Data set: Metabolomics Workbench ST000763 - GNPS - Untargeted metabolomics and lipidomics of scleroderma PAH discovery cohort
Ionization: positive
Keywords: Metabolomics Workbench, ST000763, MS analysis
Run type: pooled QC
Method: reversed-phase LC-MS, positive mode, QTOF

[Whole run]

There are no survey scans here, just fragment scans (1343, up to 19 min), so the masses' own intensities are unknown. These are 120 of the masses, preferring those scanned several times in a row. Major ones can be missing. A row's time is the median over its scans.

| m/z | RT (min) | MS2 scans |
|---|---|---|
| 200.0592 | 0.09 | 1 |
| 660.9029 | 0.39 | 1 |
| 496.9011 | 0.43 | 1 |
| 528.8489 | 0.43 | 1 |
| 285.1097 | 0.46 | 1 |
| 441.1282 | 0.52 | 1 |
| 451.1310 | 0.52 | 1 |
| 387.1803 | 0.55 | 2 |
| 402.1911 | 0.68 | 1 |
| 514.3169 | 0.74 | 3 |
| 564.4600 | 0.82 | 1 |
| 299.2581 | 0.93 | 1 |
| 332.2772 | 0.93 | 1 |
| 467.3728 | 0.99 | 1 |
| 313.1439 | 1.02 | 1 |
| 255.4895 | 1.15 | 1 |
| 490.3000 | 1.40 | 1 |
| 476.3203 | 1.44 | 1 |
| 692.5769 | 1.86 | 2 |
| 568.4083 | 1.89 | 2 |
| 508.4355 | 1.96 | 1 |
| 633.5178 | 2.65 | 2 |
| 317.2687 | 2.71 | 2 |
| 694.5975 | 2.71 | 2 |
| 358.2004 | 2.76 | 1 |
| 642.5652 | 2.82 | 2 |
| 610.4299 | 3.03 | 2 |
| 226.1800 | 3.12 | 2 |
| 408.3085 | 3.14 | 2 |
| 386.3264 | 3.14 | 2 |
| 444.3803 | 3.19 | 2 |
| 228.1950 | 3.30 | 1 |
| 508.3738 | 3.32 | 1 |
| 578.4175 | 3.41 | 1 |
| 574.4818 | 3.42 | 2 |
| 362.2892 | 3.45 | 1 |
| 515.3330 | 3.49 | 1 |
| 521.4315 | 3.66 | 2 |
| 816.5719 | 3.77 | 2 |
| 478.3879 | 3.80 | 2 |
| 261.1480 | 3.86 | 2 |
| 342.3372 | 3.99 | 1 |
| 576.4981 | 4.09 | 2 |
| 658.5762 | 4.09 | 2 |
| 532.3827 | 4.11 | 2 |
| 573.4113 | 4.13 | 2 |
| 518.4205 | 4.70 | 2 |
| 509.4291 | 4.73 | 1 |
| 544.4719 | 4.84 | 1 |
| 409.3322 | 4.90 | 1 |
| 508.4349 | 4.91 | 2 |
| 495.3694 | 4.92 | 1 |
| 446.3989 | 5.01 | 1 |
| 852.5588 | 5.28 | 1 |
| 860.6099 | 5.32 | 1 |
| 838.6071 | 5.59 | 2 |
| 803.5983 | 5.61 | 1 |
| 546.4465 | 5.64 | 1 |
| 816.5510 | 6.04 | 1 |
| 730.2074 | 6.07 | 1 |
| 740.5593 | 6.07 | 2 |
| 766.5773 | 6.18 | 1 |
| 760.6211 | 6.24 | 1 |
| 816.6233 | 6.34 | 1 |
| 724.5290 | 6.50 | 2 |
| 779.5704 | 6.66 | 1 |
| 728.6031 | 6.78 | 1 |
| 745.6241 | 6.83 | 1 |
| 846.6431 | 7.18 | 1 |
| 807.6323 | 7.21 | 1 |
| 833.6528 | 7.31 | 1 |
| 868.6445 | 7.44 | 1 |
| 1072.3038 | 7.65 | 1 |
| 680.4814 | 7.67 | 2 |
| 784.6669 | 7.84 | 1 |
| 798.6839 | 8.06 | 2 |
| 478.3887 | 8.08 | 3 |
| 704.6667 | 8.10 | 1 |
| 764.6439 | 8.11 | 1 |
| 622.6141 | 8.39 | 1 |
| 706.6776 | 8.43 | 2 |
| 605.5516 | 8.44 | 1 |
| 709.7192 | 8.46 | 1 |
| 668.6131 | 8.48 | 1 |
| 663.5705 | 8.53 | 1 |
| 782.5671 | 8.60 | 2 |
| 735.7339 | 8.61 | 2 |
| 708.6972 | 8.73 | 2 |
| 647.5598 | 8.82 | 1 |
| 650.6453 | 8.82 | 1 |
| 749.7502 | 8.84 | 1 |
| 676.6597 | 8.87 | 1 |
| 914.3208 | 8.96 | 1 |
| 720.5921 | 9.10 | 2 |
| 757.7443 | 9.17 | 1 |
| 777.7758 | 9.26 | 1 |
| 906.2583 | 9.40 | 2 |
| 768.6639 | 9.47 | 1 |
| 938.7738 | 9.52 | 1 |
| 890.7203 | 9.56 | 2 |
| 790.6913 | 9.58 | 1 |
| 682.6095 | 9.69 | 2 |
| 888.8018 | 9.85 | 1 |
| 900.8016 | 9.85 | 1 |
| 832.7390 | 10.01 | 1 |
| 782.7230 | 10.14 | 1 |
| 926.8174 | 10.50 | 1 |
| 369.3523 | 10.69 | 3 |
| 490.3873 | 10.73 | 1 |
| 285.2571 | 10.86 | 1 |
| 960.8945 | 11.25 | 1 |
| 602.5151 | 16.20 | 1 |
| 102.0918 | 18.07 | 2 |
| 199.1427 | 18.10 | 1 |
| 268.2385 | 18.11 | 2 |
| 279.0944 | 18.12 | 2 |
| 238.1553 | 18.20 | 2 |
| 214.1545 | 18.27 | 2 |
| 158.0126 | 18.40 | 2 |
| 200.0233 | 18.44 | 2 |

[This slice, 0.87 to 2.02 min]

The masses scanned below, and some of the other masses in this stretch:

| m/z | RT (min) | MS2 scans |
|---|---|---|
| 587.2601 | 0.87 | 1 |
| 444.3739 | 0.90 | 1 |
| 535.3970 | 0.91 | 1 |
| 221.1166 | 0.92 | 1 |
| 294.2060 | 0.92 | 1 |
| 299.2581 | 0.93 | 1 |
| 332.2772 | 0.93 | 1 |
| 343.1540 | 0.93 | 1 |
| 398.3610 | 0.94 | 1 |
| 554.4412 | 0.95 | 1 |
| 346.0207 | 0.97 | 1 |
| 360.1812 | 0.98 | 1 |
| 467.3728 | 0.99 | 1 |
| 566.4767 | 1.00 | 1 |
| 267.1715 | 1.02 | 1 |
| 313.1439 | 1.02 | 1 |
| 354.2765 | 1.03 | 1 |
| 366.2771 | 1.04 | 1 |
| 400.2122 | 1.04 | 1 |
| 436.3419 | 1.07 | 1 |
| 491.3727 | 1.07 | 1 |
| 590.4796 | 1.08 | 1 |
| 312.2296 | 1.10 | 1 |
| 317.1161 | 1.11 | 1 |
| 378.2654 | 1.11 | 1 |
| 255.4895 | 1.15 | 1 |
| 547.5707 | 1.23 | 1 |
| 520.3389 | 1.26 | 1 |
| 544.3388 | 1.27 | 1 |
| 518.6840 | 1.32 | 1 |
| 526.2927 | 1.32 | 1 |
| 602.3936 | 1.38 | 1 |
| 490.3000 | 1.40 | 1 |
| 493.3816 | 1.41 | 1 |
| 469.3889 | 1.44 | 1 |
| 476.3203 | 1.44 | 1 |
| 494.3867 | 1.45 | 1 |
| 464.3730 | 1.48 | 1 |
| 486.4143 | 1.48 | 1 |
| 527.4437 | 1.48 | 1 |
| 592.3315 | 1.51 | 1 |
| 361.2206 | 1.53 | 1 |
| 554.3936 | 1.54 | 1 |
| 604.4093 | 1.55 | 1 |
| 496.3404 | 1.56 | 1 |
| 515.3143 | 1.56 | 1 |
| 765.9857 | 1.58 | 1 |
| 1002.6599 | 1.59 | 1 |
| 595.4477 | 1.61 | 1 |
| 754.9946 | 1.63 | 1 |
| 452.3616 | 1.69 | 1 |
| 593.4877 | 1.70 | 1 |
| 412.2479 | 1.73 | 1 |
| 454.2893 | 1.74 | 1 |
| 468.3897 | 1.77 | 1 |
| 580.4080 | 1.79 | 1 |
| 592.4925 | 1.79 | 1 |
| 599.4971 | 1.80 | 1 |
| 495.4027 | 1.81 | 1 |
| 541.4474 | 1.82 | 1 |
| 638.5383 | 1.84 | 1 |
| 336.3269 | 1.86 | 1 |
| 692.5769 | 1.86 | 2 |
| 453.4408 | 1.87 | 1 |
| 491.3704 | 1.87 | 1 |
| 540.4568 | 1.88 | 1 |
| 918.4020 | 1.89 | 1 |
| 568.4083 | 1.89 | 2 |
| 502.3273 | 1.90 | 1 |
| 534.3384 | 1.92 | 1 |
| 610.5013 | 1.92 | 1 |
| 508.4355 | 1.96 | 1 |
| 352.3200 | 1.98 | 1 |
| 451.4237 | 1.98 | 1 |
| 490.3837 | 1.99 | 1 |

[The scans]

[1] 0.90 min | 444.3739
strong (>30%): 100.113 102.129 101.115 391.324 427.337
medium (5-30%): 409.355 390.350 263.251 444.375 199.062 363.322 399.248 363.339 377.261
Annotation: Low-mass fragments fit 102.129 C6H16N+, 100.113 C6H14N+. Formula: undetermined. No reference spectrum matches.

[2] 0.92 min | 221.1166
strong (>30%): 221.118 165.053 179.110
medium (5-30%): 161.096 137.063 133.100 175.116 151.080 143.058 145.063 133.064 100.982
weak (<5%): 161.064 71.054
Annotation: Composition C13H17O3+; not identified further. A better scan would help confirm this.

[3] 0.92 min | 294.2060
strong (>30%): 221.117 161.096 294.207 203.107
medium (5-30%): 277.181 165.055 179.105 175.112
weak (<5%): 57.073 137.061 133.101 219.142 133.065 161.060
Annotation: Composition C17H28NO3+; not identified further.
Peaks:
- m/z 161.096 C11H13O+ (C6H15NO2 lost)
- m/z 165.055 C9H9O3+ (C8H19N lost)
- m/z 175.112 C12H15O+ (C5H13NO2 lost)
- m/z 221.117 C13H17O3+ (C4H11N lost)
- m/z 277.181 C17H25O3+ (NH3 lost)
- m/z 294.207 C17H28NO3+ (precursor)

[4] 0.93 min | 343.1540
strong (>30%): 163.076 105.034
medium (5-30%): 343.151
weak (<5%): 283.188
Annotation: Tentatively Di(propylene glycol) dibenzoate, CC(COCC(C)OC(=O)c1ccccc1)OC(=O)c1ccccc1 (C20H22O5, [M+H]+).
Peaks:
- m/z 105.034 C7H5O+
- m/z 163.076 C10H11O2+ (C10H12O3 lost)
Ranked candidates for C20H22O5 [M+H]+:
- Di(propylene glycol) dibenzoate, CC(COCC(C)OC(=O)c1ccccc1)OC(=O)c1ccccc1 0.52
- 3-(3-benzoyloxypropoxy)propyl benzoate, O=C(OCCCOCCCOC(=O)c1ccccc1)c1ccccc1 0.22
- 2-(2-benzoyloxypropoxy)propyl benzoate, CC(COC(=O)c1ccccc1)OCC(C)OC(=O)c1ccccc1 0.09
- none of these 0.17

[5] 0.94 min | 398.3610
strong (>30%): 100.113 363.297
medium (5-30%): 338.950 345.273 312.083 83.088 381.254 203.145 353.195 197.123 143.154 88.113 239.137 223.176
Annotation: Ion formula probably C24H48NO3+. A better scan would help confirm this.

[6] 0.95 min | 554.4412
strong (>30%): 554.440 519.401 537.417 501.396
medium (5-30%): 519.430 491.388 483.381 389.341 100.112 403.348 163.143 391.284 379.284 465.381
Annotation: Composition C32H60NO6+; not identified further. A better scan would help confirm this.
Peaks:
- m/z 379.284 C23H39O4+ (C9H21NO2 lost)
- m/z 389.341 C26H45O2+ (C6H15NO4 lost)
- m/z 403.348 C26H45NO2+•
- m/z 501.396 C32H53O4+ (2 H2O + NH3 lost)
- m/z 519.430 C32H57NO4+•
- m/z 537.417 C32H57O6+ (NH3 lost)
- m/z 554.440 C32H60NO6+ (precursor)

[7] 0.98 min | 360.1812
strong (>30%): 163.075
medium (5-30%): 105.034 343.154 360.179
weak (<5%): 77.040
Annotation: Comes out with scan 4, and the two masses fit one molecule, C20H22O5, as [M+H]+ there and [M+NH4]+ here. [M+NH4]+ of C20H22O5; a weak lead is Di(propylene glycol) dibenzoate, CC(COCC(C)OC(=O)c1ccccc1)OC(=O)c1ccccc1 or something close to it.
Peaks:
- m/z 105.034 C7H5O+
- m/z 163.075 C10H11O2+ (C10H15NO3 lost)
- m/z 343.154 C20H23O5+ (NH3 lost)
- m/z 360.179 C20H26NO5+ (precursor)
Ranked candidates for C20H22O5 [M+NH4]+:
- Di(propylene glycol) dibenzoate, CC(COCC(C)OC(=O)c1ccccc1)OC(=O)c1ccccc1 0.40
- 3-(3-benzoyloxypropoxy)propyl benzoate, O=C(OCCCOCCCOC(=O)c1ccccc1)c1ccccc1 0.08
- 2-(2-benzoyloxypropoxy)propyl benzoate, CC(COC(=O)c1ccccc1)OCC(C)OC(=O)c1ccccc1 0.04
- 2-(1-benzoyloxypropan-2-yloxy)propyl benzoate, CC(COC(=O)c1ccccc1)OC(C)COC(=O)c1ccccc1 0.03
- none of these 0.45

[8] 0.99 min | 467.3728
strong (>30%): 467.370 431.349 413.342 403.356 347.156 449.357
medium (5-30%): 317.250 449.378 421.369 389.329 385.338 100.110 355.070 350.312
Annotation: Neutral losses: CH2O2 to 421.369, 3 H2O to 413.342, CH2O2 + H2O to 403.356. Formula: undetermined. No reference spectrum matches.

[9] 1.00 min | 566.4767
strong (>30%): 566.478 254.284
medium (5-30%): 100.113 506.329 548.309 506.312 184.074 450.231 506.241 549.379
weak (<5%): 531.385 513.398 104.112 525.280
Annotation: Ion formula probably C34H64NO5+. The call may need more than this one scan.
Peaks:
- m/z 100.113 C6H14N+
- m/z 254.284 C17H36N+
- m/z 566.478 C34H64NO5+ (precursor)

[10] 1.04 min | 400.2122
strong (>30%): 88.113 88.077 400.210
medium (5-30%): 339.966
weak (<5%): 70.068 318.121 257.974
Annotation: Low-mass fragments fit 88.113 C5H14N+, 88.077 C4H10NO+. Formula candidates: C23H30NO5+, score 0.45. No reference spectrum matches.

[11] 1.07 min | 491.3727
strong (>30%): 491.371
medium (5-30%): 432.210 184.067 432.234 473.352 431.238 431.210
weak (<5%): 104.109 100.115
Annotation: Ion formula probably C30H51O5+. A better scan would help confirm this.

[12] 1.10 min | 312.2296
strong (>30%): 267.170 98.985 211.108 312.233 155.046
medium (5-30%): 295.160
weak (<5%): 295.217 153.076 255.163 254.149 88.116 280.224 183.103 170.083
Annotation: Ion formula probably C14H35NO4P+. A better scan would help confirm this.

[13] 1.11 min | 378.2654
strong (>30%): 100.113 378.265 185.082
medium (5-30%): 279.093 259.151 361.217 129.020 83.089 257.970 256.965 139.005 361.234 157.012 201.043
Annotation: C22H36NO4+; most likely C22H35NO4 as [M+H]+. No structure assigned. Likely class: Benzene and substituted derivatives. A better scan would help confirm this.
Peaks:
- m/z 100.113 C6H14N+
- m/z 185.082 C9H13O4+ (C13H23N lost)
- m/z 378.265 C22H36NO4+ (precursor)
Ranked candidates for C22H35NO4 [M+H]+:
- CCCCCCCCOC(=O)c1ccccc1C(=O)OCCN(CC)CC 0.14
- none of these 0.86

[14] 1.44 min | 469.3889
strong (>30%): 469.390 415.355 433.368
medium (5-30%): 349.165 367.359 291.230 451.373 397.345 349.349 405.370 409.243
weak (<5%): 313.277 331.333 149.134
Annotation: Ion formula probably C28H53O5+. A better scan would help confirm this.

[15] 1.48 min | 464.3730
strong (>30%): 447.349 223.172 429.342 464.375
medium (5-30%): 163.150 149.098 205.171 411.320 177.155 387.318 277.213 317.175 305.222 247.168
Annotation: Ion formula probably C28H50NO4+. A better scan would help confirm this.

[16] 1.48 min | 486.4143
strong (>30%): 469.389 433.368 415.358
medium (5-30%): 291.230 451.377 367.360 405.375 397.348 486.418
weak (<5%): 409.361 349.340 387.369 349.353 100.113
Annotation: Ion formula probably C28H56NO5+. Another ion of the same compound would help confirm this.
Peaks:
- m/z 367.360 C24H47O2+ (C4H9NO3 lost)
- m/z 397.348 C28H45O+
- m/z 405.375 C27H49O2+
- m/z 415.358 C28H47O2+
- m/z 433.368 C28H49O3+ (2 H2O + NH3 lost)
- m/z 451.377 C28H51O4+ (H2O + NH3 lost)
- m/z 469.389 C28H53O5+ (NH3 lost)
- m/z 486.418 C28H56NO5+ (precursor)

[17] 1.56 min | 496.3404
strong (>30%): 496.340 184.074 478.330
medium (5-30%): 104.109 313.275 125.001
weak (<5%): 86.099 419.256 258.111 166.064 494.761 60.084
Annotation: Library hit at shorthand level: LPC 16:0 | C24H50NO7P | [M+H]+. The spectrum gives chain length, not branching or attachment site.
Peaks:
- m/z 125.001 C2H6O4P+
- m/z 166.064 C5H13NO3P+
- m/z 184.074 C5H15NO4P+
- m/z 258.111 C8H21NO6P+
- m/z 313.275 C19H37O3+ (C5H14NO4P lost)
- m/z 419.256 C21H40O6P+
- m/z 478.330 C24H49NO6P+ (H2O lost)
- m/z 496.340 C24H51NO7P+ (precursor)

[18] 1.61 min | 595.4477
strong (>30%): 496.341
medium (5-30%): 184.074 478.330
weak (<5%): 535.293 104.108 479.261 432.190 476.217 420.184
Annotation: Formula candidates: C37H59N2O4+, score 0.15. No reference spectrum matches.

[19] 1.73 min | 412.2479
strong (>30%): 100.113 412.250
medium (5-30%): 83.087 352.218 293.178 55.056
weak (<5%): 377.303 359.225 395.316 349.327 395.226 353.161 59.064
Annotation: Low-mass fragments fit 100.113 C6H14N+. Formula candidates: C25H34NO4+, score 0.47. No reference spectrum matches.

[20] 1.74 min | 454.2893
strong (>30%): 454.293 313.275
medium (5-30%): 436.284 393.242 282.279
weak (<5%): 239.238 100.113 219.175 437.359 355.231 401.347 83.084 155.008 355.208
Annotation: Tentatively the lipid LPE 16:0 (C21H44NO7P, [M+H]+).
Peaks:
- m/z 282.279 C18H36NO+ (C3H9O6P lost)
- m/z 313.275 C19H37O3+ (C2H8NO4P lost)
- m/z 393.242 C19H38O6P+ (C2H7NO lost)
- m/z 436.284 C21H43NO6P+ (H2O lost)
- m/z 454.293 C21H45NO7P+ (precursor)

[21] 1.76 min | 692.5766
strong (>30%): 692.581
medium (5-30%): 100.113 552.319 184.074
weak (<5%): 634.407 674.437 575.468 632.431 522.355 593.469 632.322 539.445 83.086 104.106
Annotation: Low-mass fragments fit 104.106 C5H14NO+, 100.113 C6H14N+, 83.086 C6H11+. Formula: undetermined. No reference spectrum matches.

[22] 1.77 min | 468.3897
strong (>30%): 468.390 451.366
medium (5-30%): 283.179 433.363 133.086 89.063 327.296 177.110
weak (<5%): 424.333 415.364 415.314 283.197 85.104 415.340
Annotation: [M+NH4]+ of C24H50O7; a weak lead is Hexaethylene glycol monododecyl ether, CCCCCCCCCCCCOCCOCCOCCOCCOCCOCCO or something close to it. Likely class: Organooxygen compounds. A better scan would help confirm this.
Peaks:
- m/z 451.366 C24H51O7+ (NH3 lost)
- m/z 468.390 C24H54NO7+ (precursor)

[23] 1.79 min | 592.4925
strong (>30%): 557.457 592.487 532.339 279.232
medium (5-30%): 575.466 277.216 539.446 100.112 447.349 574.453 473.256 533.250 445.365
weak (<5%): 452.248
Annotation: Neutral losses: NH3 to 575.466, H2O + NH3 to 557.457. Low-mass fragments fit 100.112 C6H14N+. Formula: undetermined. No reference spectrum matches.

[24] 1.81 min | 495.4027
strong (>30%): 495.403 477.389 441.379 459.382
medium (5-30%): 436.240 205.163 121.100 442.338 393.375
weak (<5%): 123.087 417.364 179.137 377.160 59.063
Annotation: Ion formula probably C30H55O5+. A better scan would help confirm this.

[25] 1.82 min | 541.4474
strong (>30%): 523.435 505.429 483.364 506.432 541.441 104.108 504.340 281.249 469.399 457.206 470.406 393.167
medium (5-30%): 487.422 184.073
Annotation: Ion formula probably C32H61O6+. A better scan would help confirm this.

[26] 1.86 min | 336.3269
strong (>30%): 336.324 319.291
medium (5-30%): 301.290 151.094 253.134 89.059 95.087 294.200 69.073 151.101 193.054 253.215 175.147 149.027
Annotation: Neutral losses: H2O + NH3 to 301.290. Low-mass fragments fit 95.087 C7H11+. Formula: undetermined. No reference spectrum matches.

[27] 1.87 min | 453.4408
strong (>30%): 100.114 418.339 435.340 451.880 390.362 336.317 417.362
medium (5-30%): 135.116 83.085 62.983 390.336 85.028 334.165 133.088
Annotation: Low-mass fragments fit 85.028 C4H5O2+, 83.085 C6H11+. Formula: undetermined. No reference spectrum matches.

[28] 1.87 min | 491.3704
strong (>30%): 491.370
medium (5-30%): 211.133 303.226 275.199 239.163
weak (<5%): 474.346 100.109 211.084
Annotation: Neutral losses: NH3 to 474.346. Formula: undetermined. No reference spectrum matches.

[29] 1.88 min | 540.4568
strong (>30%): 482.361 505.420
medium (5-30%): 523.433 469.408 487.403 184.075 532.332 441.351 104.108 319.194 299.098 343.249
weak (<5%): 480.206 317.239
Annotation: Neutral losses: NH3 to 523.433, H2O + NH3 to 505.420. Low-mass fragments fit 104.108 C5H14NO+. Formula: undetermined. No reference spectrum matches.

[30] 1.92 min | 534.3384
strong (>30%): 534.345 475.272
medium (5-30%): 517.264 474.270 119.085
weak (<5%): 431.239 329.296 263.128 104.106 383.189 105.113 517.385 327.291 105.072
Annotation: Low-mass fragments fit 119.085 C9H11+, 104.106 C5H14NO+. Formula: undetermined. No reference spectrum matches.

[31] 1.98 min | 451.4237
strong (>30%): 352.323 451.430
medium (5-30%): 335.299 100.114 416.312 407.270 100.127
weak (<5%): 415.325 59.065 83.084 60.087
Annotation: Formula candidates: C28H55N2O2+, score 0.09. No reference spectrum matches.

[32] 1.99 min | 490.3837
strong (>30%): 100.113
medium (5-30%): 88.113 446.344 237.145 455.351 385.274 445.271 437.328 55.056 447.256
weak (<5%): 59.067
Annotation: Low-mass fragments fit 100.113 C6H14N+, 88.113 C5H14N+. Formula: undetermined. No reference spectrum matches.

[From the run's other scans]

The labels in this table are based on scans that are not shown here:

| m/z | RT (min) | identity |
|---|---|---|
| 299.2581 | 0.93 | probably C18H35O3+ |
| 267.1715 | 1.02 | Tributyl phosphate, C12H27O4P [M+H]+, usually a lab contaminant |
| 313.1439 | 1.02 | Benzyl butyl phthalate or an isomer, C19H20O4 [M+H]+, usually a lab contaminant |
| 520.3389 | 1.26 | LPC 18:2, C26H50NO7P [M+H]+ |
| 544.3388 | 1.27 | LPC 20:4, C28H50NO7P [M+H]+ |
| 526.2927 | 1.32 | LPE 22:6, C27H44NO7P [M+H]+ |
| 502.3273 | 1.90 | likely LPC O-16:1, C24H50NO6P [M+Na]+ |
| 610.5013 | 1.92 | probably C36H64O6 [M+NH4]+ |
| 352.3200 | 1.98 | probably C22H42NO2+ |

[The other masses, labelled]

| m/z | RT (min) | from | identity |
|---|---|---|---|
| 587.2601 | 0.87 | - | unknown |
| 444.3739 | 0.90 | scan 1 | unknown |
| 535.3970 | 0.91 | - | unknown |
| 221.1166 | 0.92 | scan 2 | probably C13H17O3+ |
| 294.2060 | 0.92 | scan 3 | C17H28NO3+ |
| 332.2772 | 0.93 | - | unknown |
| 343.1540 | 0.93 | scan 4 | tentatively Di(propylene glycol) dibenzoate, C20H22O5 [M+H]+, usually a lab contaminant |
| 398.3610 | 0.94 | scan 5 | tentatively C24H48NO3+ |
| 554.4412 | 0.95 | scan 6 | probably C32H60NO6+ |
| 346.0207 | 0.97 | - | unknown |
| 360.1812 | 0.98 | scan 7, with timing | probably [M+NH4]+ of the molecule that gives 343.1540 (tentatively Di(propylene glycol) dibenzoate), usually a lab contaminant |
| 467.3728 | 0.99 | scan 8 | unknown |
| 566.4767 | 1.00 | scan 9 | tentatively C34H64NO5+ |
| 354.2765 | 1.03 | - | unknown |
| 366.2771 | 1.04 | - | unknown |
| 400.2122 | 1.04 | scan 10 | unknown |
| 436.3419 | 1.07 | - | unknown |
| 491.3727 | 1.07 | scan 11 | tentatively C30H51O5+ |
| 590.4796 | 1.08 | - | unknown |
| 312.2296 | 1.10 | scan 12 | tentatively C14H35NO4P+ |
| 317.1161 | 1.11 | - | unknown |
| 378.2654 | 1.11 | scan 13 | probably C22H35NO4 [M+H]+ |
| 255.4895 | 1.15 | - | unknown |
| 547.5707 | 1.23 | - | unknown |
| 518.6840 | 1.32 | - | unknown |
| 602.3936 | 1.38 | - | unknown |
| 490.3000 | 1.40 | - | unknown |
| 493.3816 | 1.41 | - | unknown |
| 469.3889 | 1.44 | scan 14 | tentatively C28H53O5+ |
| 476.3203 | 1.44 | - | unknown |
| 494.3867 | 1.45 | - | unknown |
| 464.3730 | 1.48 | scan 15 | tentatively C28H50NO4+ |
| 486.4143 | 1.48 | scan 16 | tentatively C28H56NO5+ |
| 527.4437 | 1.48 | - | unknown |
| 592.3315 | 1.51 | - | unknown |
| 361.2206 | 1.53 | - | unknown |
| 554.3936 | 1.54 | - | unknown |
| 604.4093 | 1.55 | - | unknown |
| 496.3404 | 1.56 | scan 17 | putatively LPC 16:0, C24H50NO7P [M+H]+ |
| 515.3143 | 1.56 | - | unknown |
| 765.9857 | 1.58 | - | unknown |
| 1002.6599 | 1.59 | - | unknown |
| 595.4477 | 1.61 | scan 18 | unknown |
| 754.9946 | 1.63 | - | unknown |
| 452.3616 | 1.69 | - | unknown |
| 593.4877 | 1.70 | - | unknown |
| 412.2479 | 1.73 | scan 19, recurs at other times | unknown (perhaps background, or a peak's tail) |
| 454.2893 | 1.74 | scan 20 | tentatively LPE 16:0, C21H44NO7P [M+H]+ |
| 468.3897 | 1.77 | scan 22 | tentatively Hexaethylene glycol monododecyl ether or an isomer, C24H50O7 [M+NH4]+, usually a lab contaminant |
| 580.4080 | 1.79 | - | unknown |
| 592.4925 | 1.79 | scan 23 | unknown |
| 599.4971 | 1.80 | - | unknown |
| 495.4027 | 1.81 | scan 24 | tentatively C30H55O5+ |
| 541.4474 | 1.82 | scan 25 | tentatively C32H61O6+ |
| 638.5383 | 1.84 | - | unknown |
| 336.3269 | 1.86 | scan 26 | unknown |
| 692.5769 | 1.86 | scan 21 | unknown |
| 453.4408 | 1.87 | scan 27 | unknown |
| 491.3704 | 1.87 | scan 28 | unknown |
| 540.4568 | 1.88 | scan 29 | unknown |
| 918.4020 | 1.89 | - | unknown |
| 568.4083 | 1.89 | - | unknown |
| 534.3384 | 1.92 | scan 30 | unknown |
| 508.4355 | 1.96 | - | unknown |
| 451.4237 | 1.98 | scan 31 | unknown |
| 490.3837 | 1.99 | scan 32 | unknown |

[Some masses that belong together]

- At 0.93 min, 2 masses probably come from one molecule, tentatively Di(propylene glycol) dibenzoate (C20H22O5), usually a lab contaminant: 343.1540 [M+H]+ and 360.1812 [M+NH4]+.